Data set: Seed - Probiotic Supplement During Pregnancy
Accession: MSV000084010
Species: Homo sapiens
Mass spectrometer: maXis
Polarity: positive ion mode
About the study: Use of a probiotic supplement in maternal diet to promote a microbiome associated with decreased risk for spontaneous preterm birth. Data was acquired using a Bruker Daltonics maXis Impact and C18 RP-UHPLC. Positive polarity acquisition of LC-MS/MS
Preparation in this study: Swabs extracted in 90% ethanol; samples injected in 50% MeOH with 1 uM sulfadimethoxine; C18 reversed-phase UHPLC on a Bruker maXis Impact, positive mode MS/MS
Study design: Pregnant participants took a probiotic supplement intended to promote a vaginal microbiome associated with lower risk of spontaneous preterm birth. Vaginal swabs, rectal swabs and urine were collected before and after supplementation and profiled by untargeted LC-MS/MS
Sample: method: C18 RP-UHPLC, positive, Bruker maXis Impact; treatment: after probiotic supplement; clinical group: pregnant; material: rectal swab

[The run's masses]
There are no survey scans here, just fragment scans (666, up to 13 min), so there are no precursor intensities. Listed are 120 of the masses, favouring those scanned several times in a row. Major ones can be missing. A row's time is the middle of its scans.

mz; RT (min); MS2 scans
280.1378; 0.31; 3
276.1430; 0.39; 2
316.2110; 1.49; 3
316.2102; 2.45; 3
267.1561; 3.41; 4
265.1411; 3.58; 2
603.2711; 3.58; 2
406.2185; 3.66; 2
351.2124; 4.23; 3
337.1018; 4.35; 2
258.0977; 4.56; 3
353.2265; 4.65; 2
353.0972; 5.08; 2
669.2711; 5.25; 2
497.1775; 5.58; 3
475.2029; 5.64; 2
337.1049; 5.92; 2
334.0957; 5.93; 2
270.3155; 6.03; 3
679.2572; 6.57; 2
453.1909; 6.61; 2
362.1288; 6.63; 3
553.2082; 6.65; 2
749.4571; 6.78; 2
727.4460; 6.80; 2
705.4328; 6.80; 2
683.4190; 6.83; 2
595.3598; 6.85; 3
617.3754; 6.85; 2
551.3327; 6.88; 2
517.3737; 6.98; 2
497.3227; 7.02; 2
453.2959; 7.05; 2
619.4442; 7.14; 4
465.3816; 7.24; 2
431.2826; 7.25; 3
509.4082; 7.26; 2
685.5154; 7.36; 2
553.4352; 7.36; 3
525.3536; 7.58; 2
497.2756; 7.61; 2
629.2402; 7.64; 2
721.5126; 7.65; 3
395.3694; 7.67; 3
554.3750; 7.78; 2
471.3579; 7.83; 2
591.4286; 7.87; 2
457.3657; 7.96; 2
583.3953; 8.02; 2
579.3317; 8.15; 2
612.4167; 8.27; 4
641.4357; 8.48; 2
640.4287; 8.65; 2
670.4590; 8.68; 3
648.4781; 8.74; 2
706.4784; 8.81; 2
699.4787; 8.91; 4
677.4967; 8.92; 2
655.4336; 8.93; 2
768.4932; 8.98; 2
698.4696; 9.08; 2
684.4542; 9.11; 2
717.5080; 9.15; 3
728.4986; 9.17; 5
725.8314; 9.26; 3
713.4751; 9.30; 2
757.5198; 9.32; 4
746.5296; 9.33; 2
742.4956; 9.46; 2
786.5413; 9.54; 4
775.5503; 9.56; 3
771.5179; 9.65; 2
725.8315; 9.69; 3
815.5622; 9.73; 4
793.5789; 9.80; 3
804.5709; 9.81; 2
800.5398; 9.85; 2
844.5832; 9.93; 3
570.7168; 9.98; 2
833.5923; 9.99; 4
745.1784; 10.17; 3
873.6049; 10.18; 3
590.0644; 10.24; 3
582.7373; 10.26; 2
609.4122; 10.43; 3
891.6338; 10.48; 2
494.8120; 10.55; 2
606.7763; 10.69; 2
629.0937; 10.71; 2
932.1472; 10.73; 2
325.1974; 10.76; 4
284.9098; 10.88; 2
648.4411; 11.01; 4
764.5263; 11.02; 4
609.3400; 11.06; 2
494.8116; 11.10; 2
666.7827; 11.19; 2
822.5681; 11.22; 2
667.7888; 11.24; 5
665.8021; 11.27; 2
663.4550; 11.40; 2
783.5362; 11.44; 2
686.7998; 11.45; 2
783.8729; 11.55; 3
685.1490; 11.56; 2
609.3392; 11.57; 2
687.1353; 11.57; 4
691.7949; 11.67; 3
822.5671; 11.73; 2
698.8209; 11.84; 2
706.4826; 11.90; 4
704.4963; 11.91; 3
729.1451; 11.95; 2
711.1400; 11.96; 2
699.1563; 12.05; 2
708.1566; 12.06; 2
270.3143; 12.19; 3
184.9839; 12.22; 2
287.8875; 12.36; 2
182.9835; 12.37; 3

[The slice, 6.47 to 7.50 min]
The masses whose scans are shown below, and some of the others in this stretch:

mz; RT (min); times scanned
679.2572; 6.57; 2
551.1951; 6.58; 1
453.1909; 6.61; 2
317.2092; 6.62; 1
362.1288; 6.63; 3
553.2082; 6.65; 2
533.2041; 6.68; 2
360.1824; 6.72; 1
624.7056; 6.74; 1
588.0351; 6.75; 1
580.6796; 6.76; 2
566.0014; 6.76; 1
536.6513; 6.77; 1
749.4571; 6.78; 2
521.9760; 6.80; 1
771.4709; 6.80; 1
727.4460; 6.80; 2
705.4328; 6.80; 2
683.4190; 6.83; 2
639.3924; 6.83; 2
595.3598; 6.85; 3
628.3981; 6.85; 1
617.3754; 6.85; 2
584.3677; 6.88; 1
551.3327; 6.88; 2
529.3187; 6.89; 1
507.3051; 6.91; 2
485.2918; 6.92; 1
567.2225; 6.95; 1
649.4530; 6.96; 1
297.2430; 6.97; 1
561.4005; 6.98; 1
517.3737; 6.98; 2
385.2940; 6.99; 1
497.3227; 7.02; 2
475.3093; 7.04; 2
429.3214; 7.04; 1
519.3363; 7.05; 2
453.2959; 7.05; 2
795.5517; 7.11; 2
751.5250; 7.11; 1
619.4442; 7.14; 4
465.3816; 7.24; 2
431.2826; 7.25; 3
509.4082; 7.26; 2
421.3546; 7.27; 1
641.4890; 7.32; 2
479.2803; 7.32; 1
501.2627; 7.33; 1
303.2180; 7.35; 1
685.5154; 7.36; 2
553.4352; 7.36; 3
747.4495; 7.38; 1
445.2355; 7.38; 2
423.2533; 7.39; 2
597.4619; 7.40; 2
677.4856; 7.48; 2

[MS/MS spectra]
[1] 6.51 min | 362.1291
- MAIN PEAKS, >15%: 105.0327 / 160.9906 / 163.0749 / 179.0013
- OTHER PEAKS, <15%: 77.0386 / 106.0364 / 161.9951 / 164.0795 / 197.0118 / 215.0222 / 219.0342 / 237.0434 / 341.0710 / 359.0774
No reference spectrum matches. Formula: undetermined.

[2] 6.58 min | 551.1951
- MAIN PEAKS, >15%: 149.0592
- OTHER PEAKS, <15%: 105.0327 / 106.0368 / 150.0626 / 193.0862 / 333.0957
Composition C30H31O10+; not identified further. Likely class: Benzene and substituted derivatives.
Peak assignments:
- 105.0327 = C7H5O+
- 149.0592 = C9H9O2+
- 193.0862 = C11H13O3+

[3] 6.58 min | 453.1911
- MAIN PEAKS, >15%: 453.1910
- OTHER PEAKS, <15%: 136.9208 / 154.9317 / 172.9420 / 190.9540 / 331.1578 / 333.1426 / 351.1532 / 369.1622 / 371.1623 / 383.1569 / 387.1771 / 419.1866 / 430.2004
Ion C24H30NaO7+, likely [M+Na]+ of C24H30O7; structure open.

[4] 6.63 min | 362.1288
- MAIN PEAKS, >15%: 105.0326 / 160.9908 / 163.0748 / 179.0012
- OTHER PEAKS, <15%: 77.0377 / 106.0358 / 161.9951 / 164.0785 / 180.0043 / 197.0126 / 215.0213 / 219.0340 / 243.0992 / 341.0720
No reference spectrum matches. Formula: undetermined.

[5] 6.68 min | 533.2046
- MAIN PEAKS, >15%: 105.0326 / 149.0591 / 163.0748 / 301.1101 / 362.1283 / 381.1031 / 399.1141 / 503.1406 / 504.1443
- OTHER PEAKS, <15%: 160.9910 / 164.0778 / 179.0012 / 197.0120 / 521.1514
Tentative composition C26H26FN8O4+. This spectrum alone may not be enough to confirm it.
Peak assignments:
- 105.0326 = C7H5O+
Ranked candidates for C26H25FN8O4 [M+H]+:
- C#CCN(Cc1cc2c(=O)[nH]c(C)nc2cc1C)c1ccc(C(=O)NC(CCc2nn[nH]n2)C(=O)O)c(F)c1 (0.36)
- something else (0.64)

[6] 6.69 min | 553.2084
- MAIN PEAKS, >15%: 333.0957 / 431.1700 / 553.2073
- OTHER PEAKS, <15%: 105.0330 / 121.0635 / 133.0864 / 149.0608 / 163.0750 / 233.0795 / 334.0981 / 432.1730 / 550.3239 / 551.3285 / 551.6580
Tentative composition C28H34NaO10+. This scan alone may not settle the call.
Peak assignments:
- 133.0864 = C6H13O3+
- 149.0608 = C9H9O2+
- 553.2073 = C28H34NaO10+ precursor
Ranked candidates for C28H34O10 [M+Na]+:
- bis[2-(2-benzoyloxyethoxy)ethyl] hexanedioate, O=C(CCCCC(=O)OCCOCCOC(=O)c1ccccc1)OCCOCCOC(=O)c1ccccc1 (0.34)
- something else (0.66)

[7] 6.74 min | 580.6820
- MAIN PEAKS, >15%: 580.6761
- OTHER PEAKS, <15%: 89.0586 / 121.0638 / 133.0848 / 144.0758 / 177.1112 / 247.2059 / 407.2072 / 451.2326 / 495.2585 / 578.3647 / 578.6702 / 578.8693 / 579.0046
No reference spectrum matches. Formula: undetermined. By mass alone: 89.0586 C4H9O2+. Commonly read as 89.0586 (polyethylene glycol unit), though other structures fit.

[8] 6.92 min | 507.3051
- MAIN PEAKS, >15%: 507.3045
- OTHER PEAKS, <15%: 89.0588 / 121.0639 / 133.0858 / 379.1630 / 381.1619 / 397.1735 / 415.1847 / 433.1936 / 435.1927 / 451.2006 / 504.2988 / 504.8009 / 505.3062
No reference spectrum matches. Formula: undetermined. By mass alone: 89.0588 C4H9O2+. Commonly read as 89.0588 (polyethylene glycol unit), though other structures fit.

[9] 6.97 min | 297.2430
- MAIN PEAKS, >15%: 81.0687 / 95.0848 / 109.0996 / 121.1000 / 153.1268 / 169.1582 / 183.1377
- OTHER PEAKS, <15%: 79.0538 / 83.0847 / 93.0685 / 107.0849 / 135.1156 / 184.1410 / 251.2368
Composition C18H33O3+; not identified further.
Peak assignments:
- 79.0538 = C6H7+
- 81.0687 = C6H9+
- 83.0847 = C6H11+
- 93.0685 = C7H9+
- 95.0848 = C7H11+
- 107.0849 = C8H11+ (C10H22O3 lost)
- 109.0996 = C8H13+ (C10H20O3 lost)
- 121.1000 = C9H13+ (C9H20O3 lost)
- 135.1156 = C10H15+ (C8H18O3 lost)
- 153.1268 = C10H17O+ (C8H16O2 lost)
- 169.1582 = C11H21O+ (C7H12O2 lost)
- 183.1377 = C11H19O2+ (C7H14O lost)
- 251.2368 = C17H31O+ (CH2O2 lost)

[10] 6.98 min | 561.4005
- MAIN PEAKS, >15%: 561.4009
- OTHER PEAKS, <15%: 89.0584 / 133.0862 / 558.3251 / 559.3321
Tentative composition C28H58NaO9+. This scan alone may not settle the call.

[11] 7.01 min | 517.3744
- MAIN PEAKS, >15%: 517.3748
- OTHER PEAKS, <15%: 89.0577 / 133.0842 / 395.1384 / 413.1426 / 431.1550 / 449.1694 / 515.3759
Tentative composition C26H54NaO8+. This scan alone may not settle the call.

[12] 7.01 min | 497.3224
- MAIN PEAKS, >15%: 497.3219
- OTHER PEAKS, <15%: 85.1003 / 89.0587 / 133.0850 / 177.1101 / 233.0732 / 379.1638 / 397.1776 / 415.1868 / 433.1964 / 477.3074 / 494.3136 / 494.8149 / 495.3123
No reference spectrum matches. Formula: undetermined. By mass alone: 89.0587 C4H9O2+, 85.1003 C6H13+. Commonly read as 89.0587 (polyethylene glycol unit), though other structures fit.

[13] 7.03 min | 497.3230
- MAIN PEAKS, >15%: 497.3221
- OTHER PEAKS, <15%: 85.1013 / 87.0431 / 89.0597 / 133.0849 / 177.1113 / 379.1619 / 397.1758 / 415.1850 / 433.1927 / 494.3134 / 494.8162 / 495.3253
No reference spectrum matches. Formula: undetermined. By mass alone: 89.0597 C4H9O2+, 87.0431 C4H7O2+, 85.1013 C6H13+. Commonly read as 89.0597 (polyethylene glycol unit), though other structures fit.

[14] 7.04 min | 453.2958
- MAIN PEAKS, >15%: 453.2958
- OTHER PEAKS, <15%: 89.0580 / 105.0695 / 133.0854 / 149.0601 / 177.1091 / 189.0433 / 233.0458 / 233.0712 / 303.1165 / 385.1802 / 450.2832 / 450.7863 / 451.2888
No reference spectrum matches. Formula: undetermined. By mass alone: 89.0580 C4H9O2+. Commonly read as 89.0580 (polyethylene glycol unit), though other structures fit.

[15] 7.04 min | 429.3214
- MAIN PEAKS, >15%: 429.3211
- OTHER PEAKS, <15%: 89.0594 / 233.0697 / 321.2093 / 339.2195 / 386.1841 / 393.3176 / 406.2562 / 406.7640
Composition C24H45O6+; not identified further. This scan alone may not settle the call.

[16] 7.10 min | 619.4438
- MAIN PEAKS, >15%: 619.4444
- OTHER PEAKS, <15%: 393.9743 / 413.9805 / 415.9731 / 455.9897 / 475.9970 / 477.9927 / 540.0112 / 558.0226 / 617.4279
Composition C31H64NaO10+; not identified further. This ion alone may not settle the call.

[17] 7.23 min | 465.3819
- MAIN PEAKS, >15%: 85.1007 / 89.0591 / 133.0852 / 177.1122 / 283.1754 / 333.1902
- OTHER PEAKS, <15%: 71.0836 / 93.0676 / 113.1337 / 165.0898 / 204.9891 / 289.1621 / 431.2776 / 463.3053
Ion C25H53O7+, likely [M+H]+ of C25H52O7; structure open. Likely class: Organooxygen compounds.
Peak assignments:
- 85.1007 = C6H13+
- 113.1337 = C8H17+
- 165.0898 = C10H13O2+
- 283.1754 = C12H27O7+ (C13H26 lost)
Ranked candidates for C25H52O7 [M+H]+:
- CCCCCCCCCCCCCOCCOCCOCCOCCOCCOCCO (0.42)
- CC(C)CCCCCCCCCCOCCOCCOCCOCCOCCOCCO (0.05)
- something else (0.53)

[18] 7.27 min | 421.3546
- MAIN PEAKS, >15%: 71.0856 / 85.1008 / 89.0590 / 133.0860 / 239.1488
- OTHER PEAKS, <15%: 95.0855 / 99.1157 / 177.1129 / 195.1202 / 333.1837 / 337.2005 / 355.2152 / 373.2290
Ion C23H49O6+, likely [M+H]+ of C23H48O6; structure open. Likely class: Organooxygen compounds.
Peak assignments:
- 71.0856 = C5H11+
- 85.1008 = C6H13+
- 95.0855 = C7H11+
- 99.1157 = C7H15+
- 239.1488 = C10H23O6+ (C13H26 lost)
Ranked candidates for C23H48O6 [M+H]+:
- 2-[2-[2-[2-(2-tridecoxyethoxy)ethoxy]ethoxy]ethoxy]ethanol, CCCCCCCCCCCCCOCCOCCOCCOCCOCCO (0.47)
- CC(C)CC(C)CC(C)CC(C)COCCOCCOCCOCCOCCO (0.04)
- something else (0.49)

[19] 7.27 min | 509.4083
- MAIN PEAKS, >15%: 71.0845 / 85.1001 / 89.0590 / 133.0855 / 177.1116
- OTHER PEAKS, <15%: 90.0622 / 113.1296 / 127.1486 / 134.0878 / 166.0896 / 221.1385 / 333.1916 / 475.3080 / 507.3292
Tentative composition C27H57O8+.
Peak assignments:
- 71.0845 = C5H11+
- 85.1001 = C6H13+
- 127.1486 = C9H19+
Ranked candidates for C27H56O8 [M+H]+:
- CCCCCCCCCCCCCOCCOCCOCCOCCOCCOCCOCCO (0.21)
- CC(C)CCCCCCCCCCOCCOCCOCCOCCOCCOCCOCCO (0.04)
- something else (0.75)

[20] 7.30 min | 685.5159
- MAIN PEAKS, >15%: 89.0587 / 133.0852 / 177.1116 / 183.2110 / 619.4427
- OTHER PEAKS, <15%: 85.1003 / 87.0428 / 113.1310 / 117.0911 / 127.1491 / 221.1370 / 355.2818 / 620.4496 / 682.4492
Ion C35H73O12+, likely [M+H]+ of C35H72O12; structure open. Likely class: Organooxygen compounds.
Peak assignments:
- 85.1003 = C6H13+
- 87.0428 = C4H7O2+
- 89.0587 = C4H9O2+
- 113.1310 = C8H17+
- 117.0911 = C6H13O2+
- 127.1491 = C9H19+
- 133.0852 = C6H13O3+
- 177.1116 = C8H17O4+
- 183.2110 = C13H27+
- 221.1370 = C10H21O5+
- 355.2818 = C21H39O4+
- 619.4427 = C33H63O10+
Ranked candidates for C35H72O12 [M+H]+:
- CCCCCCCCCCCCCOCCOCCOCCOCCOCCOCCOCCOCCOCCOCCOCCO (0.42)
- CC(C)CCCCCCCCCCOCCOCCOCCOCCOCCOCCOCCOCCOCCOCCOCCO (0.05)
- something else (0.53)

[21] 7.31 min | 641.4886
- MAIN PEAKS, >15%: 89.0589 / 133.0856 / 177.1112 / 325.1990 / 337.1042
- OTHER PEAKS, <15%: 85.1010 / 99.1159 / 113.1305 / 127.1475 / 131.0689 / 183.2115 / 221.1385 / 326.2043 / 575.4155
Ion C33H69O11+, likely [M+H]+ of C33H68O11; structure open. Likely class: Organooxygen compounds.
Peak assignments:
- 85.1010 = C6H13+
- 89.0589 = C4H9O2+
- 99.1159 = C7H15+
- 127.1475 = C9H19+
- 131.0689 = C6H11O3+
- 133.0856 = C6H13O3+
- 177.1112 = C8H17O4+
- 183.2115 = C13H27+
- 221.1385 = C10H21O5+
- 575.4155 = C31H59O9+
Ranked candidates for C33H68O11 [M+H]+:
- C13-Alcohol-10-ethoxylate, CCCCCCCCCCCCCOCCOCCOCCOCCOCCOCCOCCOCCOCCOCCO (0.44)
- CC(C)CCCCCCCCCCOCCOCCOCCOCCOCCOCCOCCOCCOCCOCCO (0.05)
- something else (0.51)

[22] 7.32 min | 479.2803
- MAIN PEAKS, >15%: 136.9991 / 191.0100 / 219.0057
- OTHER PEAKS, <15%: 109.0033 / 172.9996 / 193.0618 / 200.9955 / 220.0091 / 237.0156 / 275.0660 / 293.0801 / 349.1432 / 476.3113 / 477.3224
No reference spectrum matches. Ranked ion formulas (unconfirmed): C23H44O8P+ 0.26.

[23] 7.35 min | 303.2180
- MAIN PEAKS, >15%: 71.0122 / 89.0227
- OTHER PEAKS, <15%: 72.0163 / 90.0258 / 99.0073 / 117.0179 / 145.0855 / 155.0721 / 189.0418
Tentatively dibutyl 2-butoxybutanedioate, CCCCOC(=O)CC(OCCCC)C(=O)OCCCC (C16H30O5, [M+H]+).
Peak assignments:
- 71.0122 = C3H3O2+
- 89.0227 = C3H5O3+
- 99.0073 = C4H3O3+
- 145.0855 = C7H13O3+ (C9H18O2 lost)
Ranked candidates for C16H30O5 [M+H]+:
- dibutyl 2-butoxybutanedioate, CCCCOC(=O)CC(OCCCC)C(=O)OCCCC (0.58)
- bis(2-methylpropyl) 2-(2-methylpropoxy)butanedioate, CC(C)COC(=O)CC(OCC(C)C)C(=O)OCC(C)C (0.09)
- something else (0.33)

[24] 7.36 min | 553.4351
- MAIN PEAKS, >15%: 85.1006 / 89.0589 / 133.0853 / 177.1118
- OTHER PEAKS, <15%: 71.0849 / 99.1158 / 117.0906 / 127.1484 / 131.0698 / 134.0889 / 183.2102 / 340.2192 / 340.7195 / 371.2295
Ion C29H61O9+, likely [M+H]+ of C29H60O9; structure open. This scan alone may not settle the call.
Peak assignments:
- 71.0849 = C5H11+
- 85.1006 = C6H13+
- 89.0589 = C4H9O2+
- 99.1158 = C7H15+
- 117.0906 = C6H13O2+
- 127.1484 = C9H19+
- 131.0698 = C6H11O3+
- 133.0853 = C6H13O3+
- 177.1118 = C8H17O4+
- 183.2102 = C13H27+
- 371.2295 = C16H35O9+ (C13H26 lost)
Ranked candidates for C29H60O9 [M+H]+:
- CCCCCCCCCCCCCOCCOCCOCCOCCOCCOCCOCCOCCO (0.29)
- CC(C)CCCCCCCCCCOCCOCCOCCOCCOCCOCCOCCOCCO (0.04)
- something else (0.67)

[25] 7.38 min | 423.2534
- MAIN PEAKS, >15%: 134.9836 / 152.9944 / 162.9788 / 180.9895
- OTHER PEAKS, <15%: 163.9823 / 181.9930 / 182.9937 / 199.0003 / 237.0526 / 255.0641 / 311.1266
Tentatively dibutyl 2-dibutoxyphosphorylbutanedioate, CCCCOC(=O)CC(C(=O)OCCCC)P(=O)(OCCCC)OCCCC (C20H39O7P, [M+H]+). Likely class: Organic phosphonic acids and derivatives.
Peak assignments:
- 134.9836 = C3H4O4P+
- 152.9944 = C3H6O5P+
- 162.9788 = C4H4O5P+
- 180.9895 = C4H6O6P+
- 199.0003 = C4H8O7P+
- 237.0526 = C8H14O6P+ (C12H26O lost)
Ranked candidates for C20H39O7P [M+H]+:
- dibutyl 2-dibutoxyphosphorylbutanedioate, CCCCOC(=O)CC(C(=O)OCCCC)P(=O)(OCCCC)OCCCC (0.64)
- something else (0.36)

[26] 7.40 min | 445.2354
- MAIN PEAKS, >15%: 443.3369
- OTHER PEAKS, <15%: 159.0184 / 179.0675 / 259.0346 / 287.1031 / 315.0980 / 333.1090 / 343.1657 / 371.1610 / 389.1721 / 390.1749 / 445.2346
Appears at about the same time as scan 25, and the two masses fit one molecule, C20H39O7P, as [M+H]+ there and [M+Na]+ here. So this ion is probably C20H39NaO7P+.

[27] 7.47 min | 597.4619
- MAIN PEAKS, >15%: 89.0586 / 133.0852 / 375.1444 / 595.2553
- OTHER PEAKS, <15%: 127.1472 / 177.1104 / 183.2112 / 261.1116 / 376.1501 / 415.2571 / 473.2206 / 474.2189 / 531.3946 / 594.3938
Tentative composition C31H65O10+. This scan alone may not settle the call. Much of the strong signal is not assigned to this ion.

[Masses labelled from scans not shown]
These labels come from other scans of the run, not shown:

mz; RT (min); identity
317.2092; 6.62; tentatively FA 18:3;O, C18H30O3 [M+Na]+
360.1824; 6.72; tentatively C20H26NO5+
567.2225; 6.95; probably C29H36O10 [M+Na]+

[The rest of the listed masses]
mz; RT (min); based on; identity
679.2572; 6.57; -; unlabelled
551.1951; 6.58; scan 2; C30H31O10+
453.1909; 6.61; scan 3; probably C24H30O7 [M+Na]+
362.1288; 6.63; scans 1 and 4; unlabelled
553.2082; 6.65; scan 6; tentatively C28H34NaO10+
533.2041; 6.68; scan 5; tentatively C26H26FN8O4+
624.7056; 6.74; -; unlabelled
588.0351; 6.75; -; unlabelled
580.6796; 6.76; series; probably a PEG-type polymer or detergent, in a series 44.026 Da apart in neutral mass
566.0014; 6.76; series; probably a PEG-type polymer or detergent, in a series 44.026 Da apart in neutral mass
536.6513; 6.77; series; probably a PEG-type polymer or detergent, in a series 44.026 Da apart in neutral mass
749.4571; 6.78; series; probably a PEG-type polymer or detergent, in a series 44.026 Da apart in neutral mass
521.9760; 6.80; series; probably a PEG-type polymer or detergent, in a series 44.026 Da apart in neutral mass
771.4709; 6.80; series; probably a PEG-type polymer or detergent, in a series 44.026 Da apart in neutral mass
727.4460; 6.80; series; probably a PEG-type polymer or detergent, in a series 44.026 Da apart in neutral mass
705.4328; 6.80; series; probably a PEG-type polymer or detergent, in a series 44.026 Da apart in neutral mass
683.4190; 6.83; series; probably a PEG-type polymer or detergent, in a series 44.026 Da apart in neutral mass
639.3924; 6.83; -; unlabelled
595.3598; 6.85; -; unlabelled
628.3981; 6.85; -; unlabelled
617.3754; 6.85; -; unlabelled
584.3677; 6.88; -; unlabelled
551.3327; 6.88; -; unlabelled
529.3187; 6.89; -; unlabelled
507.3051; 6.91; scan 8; unlabelled
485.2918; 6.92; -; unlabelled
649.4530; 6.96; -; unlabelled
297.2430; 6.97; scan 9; C18H33O3+
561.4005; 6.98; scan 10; tentatively C28H58NaO9+
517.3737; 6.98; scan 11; tentatively C26H54NaO8+
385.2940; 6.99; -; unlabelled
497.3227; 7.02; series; probably a PEG-type polymer or detergent, in a series 44.026 Da apart in neutral mass
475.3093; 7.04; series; probably a PEG-type polymer or detergent, in a series 44.026 Da apart in neutral mass
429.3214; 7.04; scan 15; probably C24H45O6+
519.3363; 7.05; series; probably a PEG-type polymer or detergent, in a series 44.026 Da apart in neutral mass
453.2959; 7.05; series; probably a PEG-type polymer or detergent, in a series 44.026 Da apart in neutral mass
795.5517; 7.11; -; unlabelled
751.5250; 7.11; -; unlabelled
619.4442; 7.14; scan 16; probably C31H64NaO10+
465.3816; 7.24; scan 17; probably C25H52O7 [M+H]+, in a PEG-type series, so probably a contaminant
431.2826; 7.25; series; probably a PEG-type polymer or detergent, in a series 44.026 Da apart in neutral mass
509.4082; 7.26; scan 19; tentatively C27H57O8+, in a PEG-type series, so probably a contaminant
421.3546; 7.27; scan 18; probably C23H48O6 [M+H]+, in a PEG-type series, so probably a contaminant
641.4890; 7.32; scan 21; probably C33H68O11 [M+H]+, in a PEG-type series, so probably a contaminant
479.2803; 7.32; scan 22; unlabelled
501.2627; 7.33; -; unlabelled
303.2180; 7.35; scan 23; tentatively dibutyl 2-butoxybutanedioate, C16H30O5 [M+H]+, usually a lab contaminant
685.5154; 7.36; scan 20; probably C35H72O12 [M+H]+, in a PEG-type series, so probably a contaminant
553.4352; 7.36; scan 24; probably C29H60O9 [M+H]+, in a PEG-type series, so probably a contaminant
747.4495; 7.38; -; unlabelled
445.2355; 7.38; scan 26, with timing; probably [M+Na]+ of the molecule that gives 423.2533 (tentatively dibutyl 2-dibutoxyphosphorylbutanedioate), usually a lab contaminant
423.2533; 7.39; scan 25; tentatively dibutyl 2-dibutoxyphosphorylbutanedioate, C20H39O7P [M+H]+, usually a lab contaminant
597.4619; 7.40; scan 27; tentatively C31H65O10+ (the spectrum may be mixed), in a PEG-type series, so probably a contaminant
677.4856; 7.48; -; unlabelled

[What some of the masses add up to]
- At 7.39 min, 2 masses probably come from one molecule, tentatively dibutyl 2-dibutoxyphosphorylbutanedioate (C20H39O7P), usually a lab contaminant: 423.2533 [M+H]+ and 445.2355 [M+Na]+.